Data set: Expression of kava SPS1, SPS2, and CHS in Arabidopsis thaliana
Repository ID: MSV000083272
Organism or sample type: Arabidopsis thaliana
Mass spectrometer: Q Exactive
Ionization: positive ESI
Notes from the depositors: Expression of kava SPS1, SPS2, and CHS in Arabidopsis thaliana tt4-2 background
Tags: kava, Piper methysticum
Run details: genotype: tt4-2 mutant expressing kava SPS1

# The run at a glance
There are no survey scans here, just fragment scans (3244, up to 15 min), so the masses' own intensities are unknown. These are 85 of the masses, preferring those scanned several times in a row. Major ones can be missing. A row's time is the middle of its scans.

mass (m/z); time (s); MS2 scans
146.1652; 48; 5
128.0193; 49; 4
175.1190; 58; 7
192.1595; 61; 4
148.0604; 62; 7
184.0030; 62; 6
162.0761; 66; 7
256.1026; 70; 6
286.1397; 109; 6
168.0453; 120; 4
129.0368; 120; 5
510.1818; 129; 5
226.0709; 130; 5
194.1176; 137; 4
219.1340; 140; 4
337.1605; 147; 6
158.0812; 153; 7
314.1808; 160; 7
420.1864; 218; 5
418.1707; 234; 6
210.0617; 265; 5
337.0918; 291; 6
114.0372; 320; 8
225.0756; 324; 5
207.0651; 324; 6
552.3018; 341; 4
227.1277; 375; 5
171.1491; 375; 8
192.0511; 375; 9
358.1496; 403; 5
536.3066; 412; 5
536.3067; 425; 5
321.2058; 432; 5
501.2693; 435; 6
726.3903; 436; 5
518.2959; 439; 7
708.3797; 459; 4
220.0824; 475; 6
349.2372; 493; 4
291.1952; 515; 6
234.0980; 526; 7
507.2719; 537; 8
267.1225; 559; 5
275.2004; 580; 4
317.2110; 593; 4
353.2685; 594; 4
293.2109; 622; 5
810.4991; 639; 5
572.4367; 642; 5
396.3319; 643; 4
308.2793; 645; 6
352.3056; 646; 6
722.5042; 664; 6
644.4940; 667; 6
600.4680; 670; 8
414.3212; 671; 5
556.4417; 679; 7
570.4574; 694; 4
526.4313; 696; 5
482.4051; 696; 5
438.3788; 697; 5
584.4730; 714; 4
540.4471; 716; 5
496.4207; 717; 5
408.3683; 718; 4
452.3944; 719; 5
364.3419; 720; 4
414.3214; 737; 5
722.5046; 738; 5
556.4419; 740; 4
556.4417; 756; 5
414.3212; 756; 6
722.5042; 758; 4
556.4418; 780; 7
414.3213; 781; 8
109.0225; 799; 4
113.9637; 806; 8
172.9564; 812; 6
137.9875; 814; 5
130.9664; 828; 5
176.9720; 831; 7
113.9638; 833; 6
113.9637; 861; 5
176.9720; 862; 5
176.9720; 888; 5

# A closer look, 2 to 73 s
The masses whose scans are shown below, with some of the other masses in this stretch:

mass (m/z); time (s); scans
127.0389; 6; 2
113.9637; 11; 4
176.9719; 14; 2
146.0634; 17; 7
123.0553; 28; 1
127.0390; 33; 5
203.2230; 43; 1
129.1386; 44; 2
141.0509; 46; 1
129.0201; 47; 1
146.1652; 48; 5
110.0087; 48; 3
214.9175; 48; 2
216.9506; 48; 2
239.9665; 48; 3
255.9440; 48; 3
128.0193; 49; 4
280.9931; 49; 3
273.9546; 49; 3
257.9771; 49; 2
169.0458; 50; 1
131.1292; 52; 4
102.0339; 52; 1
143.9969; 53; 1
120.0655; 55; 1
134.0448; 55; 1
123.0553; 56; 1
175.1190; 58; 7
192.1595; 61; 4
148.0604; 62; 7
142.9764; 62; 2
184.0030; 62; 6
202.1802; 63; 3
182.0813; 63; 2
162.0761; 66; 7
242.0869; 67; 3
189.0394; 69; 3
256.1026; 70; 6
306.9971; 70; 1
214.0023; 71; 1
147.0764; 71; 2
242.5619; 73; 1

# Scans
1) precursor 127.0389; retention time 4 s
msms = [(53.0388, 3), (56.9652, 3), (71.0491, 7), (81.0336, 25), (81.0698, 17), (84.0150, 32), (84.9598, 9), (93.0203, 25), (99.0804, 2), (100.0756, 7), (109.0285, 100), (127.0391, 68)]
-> The ion is C6H7O3+.
Assigned peaks: m/z 127.0391 C6H7O3+ precursor; m/z 109.0285 C6H5O2+ (H2O lost); m/z 81.0336 C5H5O+ (CH2O2 lost); m/z 71.0491 C4H7O+ (C2O2 lost)

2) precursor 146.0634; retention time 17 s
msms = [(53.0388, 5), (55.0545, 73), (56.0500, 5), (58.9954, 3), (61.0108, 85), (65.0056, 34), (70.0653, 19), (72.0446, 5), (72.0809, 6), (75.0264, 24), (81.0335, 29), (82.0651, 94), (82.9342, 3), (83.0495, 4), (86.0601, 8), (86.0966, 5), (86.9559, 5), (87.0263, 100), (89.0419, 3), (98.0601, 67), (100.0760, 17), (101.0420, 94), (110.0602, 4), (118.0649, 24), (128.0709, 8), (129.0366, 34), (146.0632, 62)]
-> The ion is C6H12NOS+.
Assigned peaks: m/z 146.0632 C6H12NOS+ precursor; m/z 129.0366 C6H9OS+ (NH3 lost); m/z 101.0420 C5H9S+ (CH3NO lost); m/z 100.0760 C5H10NO+ (CH2S lost); m/z 98.0601 C5H8NO+ (CH4S lost); m/z 87.0263 C4H7S+ (C2H5NO lost); m/z 86.0966 C5H12N+ (COS lost); m/z 86.0601 C4H8NO+ (C2H4S lost); m/z 82.0651 C5H8N+ (CH4OS lost); m/z 81.0335 C5H5O+; m/z 75.0264 C3H7S+ (C3H5NO lost); m/z 72.0809 C4H10N+ (C2H2OS lost); m/z 72.0446 C3H6NO+ (C3H6S lost); m/z 70.0653 C4H8N+ (C2H4OS lost); m/z 65.0056 CH5OS+ (C5H7N lost); m/z 61.0108 C2H5S+ (C4H7NO lost); m/z 56.0500 C3H6N+ (C3H6OS lost); m/z 55.0545 C4H7+ (C2H5NOS lost); m/z 53.0388 C4H5+ (C2H7NOS lost)

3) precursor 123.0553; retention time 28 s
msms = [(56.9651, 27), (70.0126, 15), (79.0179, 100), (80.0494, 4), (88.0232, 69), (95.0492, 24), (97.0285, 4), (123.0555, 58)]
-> Likely formula C6H6N2O ([M+H]+, ion C6H7N2O+).

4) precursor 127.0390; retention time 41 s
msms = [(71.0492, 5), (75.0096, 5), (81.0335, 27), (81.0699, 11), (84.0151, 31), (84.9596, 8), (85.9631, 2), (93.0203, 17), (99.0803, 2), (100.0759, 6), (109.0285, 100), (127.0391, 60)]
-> The ion is C6H7O3+.
Assigned peaks: m/z 127.0391 C6H7O3+ precursor; m/z 109.0285 C6H5O2+ (H2O lost); m/z 81.0335 C5H5O+ (CH2O2 lost); m/z 71.0492 C4H7O+ (C2O2 lost)

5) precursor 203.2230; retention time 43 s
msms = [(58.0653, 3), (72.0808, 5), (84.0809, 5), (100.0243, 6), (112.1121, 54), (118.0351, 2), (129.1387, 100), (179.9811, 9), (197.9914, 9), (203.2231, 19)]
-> Neutral formula C10H26N4 ([M+H]+); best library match Spermine, SMILES C(CCN)NCCCCNCCCN. Isomers are not excluded.
Assigned peaks: m/z 203.2231 C10H27N4+ precursor; m/z 129.1387 C7H17N2+ (piece *CCCCNCCCN); m/z 84.0809 C5H10N+; m/z 72.0808 C4H10N+; m/z 58.0653 C3H8N+

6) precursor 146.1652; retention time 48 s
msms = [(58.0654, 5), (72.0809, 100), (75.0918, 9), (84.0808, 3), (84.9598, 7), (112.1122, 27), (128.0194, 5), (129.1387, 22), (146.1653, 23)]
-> Neutral formula C7H19N3 ([M+H]+); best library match spermidine, SMILES NCCCCNCCCN. Stereochemistry is not determined.
Assigned peaks: m/z 146.1653 C7H20N3+ precursor; m/z 129.1387 C7H17N2+ (NH3 lost); m/z 75.0918 C3H11N2+ (C4H9N lost); m/z 72.0809 C4H10N+ (piece *CCCCN); m/z 58.0654 C3H8N+ (C4H12N2 lost)

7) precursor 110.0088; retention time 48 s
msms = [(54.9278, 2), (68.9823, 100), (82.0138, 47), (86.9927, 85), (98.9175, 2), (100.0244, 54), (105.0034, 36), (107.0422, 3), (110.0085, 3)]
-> Probably not a sample metabolite as such: magnesium adduct ion, MgC3H4NO2+.

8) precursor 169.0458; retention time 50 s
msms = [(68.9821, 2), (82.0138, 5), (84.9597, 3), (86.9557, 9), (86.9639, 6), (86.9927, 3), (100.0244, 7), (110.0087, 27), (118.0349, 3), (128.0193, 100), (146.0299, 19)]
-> Probably not a sample metabolite as such: magnesium adduct ion, MgC5H9N2O3+.

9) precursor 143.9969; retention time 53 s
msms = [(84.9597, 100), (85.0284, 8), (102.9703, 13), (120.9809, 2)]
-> Reads as inorganic or metal-containing ion.

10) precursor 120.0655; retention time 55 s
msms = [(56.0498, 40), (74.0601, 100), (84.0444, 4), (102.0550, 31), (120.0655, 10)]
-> Likely formula C4H9NO3 ([M+H]+, ion C4H10NO3+).
Assigned peaks: m/z 120.0655 C4H10NO3+ precursor; m/z 102.0550 C4H8NO2+ (H2O lost); m/z 84.0444 C4H6NO+ (2 H2O lost); m/z 74.0601 C3H8NO+ (CH2O2 lost); m/z 56.0498 C3H6N+ (CH2O2 + H2O lost)
Possible structures for C4H9NO3 [M+H]+ (probability): threonine, CC(O)C(N)C(=O)O (16%); not listed (84%)

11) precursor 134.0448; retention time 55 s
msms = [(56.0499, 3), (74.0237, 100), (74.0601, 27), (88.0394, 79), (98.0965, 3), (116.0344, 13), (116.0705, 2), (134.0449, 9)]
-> Aspartic acid, NC(CC(=O)O)C(=O)O; C4H7NO4, [M+H]+. No standard was run.
Assigned peaks: m/z 134.0449 C4H8NO4+ precursor; m/z 116.0344 C4H6NO3+ (H2O lost); m/z 88.0394 C3H6NO2+ (CH2O2 lost); m/z 74.0237 C2H4NO2+ (C2H4O2 lost)
Possible structures for C4H7NO4 [M+H]+ (probability): Aspartic acid, NC(CC(=O)O)C(=O)O (95%); not listed (5%)

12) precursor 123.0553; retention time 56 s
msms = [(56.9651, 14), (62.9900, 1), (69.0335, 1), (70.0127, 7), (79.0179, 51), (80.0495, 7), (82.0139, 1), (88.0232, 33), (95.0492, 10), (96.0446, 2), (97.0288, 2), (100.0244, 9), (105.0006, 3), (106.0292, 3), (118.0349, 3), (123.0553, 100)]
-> Likely formula C6H6N2O ([M+H]+, ion C6H7N2O+).

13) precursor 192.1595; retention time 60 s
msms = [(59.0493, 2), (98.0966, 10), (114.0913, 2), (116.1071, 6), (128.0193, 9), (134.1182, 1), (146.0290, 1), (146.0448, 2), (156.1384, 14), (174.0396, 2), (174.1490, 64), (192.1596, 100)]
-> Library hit: Triisopropanolamine; C9H21NO3; [M+H]+; CC(O)CN(CC(C)O)CC(C)O.
Assigned peaks: m/z 192.1596 C9H22NO3+ precursor; m/z 174.1490 C9H20NO2+ (H2O lost); m/z 156.1384 C9H18NO+ (2 H2O lost); m/z 116.1071 C6H14NO+ (C3H8O2 lost); m/z 114.0913 C6H12NO+; m/z 98.0966 C6H12N+; m/z 59.0493 C3H7O+

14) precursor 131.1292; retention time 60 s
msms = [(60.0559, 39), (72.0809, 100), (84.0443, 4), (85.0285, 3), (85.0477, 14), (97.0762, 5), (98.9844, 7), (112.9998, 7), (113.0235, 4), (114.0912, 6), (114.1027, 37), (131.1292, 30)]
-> [M+H]+ of C5H14N4, probably Agmatine, N=C(N)NCCCCN.
Assigned peaks: m/z 131.1292 C5H15N4+ precursor; m/z 114.1027 C5H12N3+ (NH3 lost); m/z 72.0809 C4H10N+ (piece *CCCCN)
Possible structures for C5H14N4 [M+H]+ (probability): Agmatine, N=C(N)NCCCCN (89%); not listed (11%)

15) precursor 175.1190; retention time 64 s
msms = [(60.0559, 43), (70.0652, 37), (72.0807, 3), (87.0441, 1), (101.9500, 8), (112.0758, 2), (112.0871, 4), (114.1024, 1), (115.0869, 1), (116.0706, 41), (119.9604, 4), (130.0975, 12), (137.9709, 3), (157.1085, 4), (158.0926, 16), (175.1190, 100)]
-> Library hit: Arginine; C6H14N4O2; [M+H]+; N=C(N)NCCCC(N)C(=O)O. Regioisomers cannot be ruled out by MS2.
Assigned peaks: m/z 175.1190 C6H15N4O2+ precursor; m/z 158.0926 C6H12N3O2+ (NH3 lost); m/z 157.1085 C6H13N4O+ (H2O lost); m/z 130.0975 C5H12N3O+ (CH3NO lost); m/z 116.0706 C5H10NO2+ (piece *CCCC(N)C(=O)O); m/z 115.0869 C5H11N2O+ (CH4N2O lost); m/z 114.1024 C5H12N3+ (CH3NO2 lost); m/z 112.0871 C5H10N3+ (CH5NO2 lost); m/z 72.0807 C4H10N+; m/z 70.0652 C4H8N+

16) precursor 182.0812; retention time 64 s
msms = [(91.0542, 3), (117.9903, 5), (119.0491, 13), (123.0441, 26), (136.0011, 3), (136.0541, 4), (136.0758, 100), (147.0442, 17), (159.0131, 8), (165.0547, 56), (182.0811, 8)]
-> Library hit: Tyrosine; C9H11NO3; [M+H]+; c1(O)ccc(CC(N)C(=O)O)cc1.
Assigned peaks: m/z 182.0811 C9H12NO3+ precursor; m/z 165.0547 C9H9O3+ (NH3 lost); m/z 147.0442 C9H7O2+ (H2O + NH3 lost); m/z 136.0758 C8H10NO+ (CH2O2 lost); m/z 123.0441 C7H7O2+ (C2H5NO lost); m/z 119.0491 C8H7O+ (CH5NO2 lost); m/z 91.0542 C7H7+ (C2H5NO3 lost)

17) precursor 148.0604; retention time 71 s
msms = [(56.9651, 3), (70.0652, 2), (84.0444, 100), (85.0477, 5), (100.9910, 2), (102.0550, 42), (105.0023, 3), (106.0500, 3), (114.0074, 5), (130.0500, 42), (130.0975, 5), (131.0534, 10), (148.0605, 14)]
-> C5H9NO4, seen as [M+H]+. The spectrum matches glutamic acid, NC(CCC(=O)O)C(=O)O (MSI level 2).
Assigned peaks: m/z 148.0605 C5H10NO4+ precursor; m/z 130.0500 C5H8NO3+ (H2O lost); m/z 102.0550 C4H8NO2+ (CH2O2 lost); m/z 84.0444 C4H6NO+ (CH2O2 + H2O lost)

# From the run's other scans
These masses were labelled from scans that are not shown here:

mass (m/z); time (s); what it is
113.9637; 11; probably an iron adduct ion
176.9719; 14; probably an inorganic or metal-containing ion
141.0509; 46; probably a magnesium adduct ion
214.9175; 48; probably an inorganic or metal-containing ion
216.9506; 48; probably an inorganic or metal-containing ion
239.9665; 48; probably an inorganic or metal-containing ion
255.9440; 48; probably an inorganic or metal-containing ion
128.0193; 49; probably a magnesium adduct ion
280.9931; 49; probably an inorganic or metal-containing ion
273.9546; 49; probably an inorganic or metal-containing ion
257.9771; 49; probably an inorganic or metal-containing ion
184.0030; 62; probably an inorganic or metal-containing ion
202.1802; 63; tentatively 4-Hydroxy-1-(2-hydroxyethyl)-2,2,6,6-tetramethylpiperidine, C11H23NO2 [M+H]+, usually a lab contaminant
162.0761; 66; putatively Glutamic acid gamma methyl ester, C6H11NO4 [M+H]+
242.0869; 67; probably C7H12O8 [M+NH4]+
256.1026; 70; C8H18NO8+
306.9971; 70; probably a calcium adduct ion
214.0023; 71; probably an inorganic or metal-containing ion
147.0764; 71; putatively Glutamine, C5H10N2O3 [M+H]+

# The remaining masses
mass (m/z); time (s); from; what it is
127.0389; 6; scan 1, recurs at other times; C6H7O3+ (perhaps background, or a peak's tail)
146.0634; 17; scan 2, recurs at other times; C6H12NOS+ (perhaps background, or a peak's tail)
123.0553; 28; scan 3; probably C6H6N2O [M+H]+
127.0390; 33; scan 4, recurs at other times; C6H7O3+ (perhaps background, or a peak's tail)
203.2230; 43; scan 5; putatively Spermine, C10H26N4 [M+H]+
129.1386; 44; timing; probably [M+H-NH3]+ of the molecule that gives 146.1652 (putatively spermidine)
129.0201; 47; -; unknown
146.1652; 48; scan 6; putatively spermidine, C7H19N3 [M+H]+
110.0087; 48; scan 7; probably a magnesium adduct ion
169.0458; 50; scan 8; probably a magnesium adduct ion
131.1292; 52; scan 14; likely Agmatine, C5H14N4 [M+H]+
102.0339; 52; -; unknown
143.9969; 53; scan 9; probably an inorganic or metal-containing ion
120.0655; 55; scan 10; probably C4H9NO3 [M+H]+
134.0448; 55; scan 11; Aspartic acid, C4H7NO4 [M+H]+
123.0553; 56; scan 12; probably C6H6N2O [M+H]+
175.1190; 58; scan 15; putatively Arginine, C6H14N4O2 [M+H]+
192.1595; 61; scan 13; putatively Triisopropanolamine, C9H21NO3 [M+H]+, usually a lab contaminant
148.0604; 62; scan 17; putatively glutamic acid, C5H9NO4 [M+H]+
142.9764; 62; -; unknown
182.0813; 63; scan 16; putatively Tyrosine, C9H11NO3 [M+H]+
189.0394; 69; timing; probably [M+H-2H2O]+ of the molecule that gives 242.0869 (C7H12O8)
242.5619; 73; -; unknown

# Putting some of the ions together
- At 48 s, 2 masses probably come from one molecule, putatively spermidine (C7H19N3): 146.1652 [M+H]+ and 129.1386 [M+H-NH3]+.
- At 67 s, 2 masses probably come from one molecule, C7H12O8: 242.0869 [M+NH4]+ and 189.0394 [M+H-2H2O]+.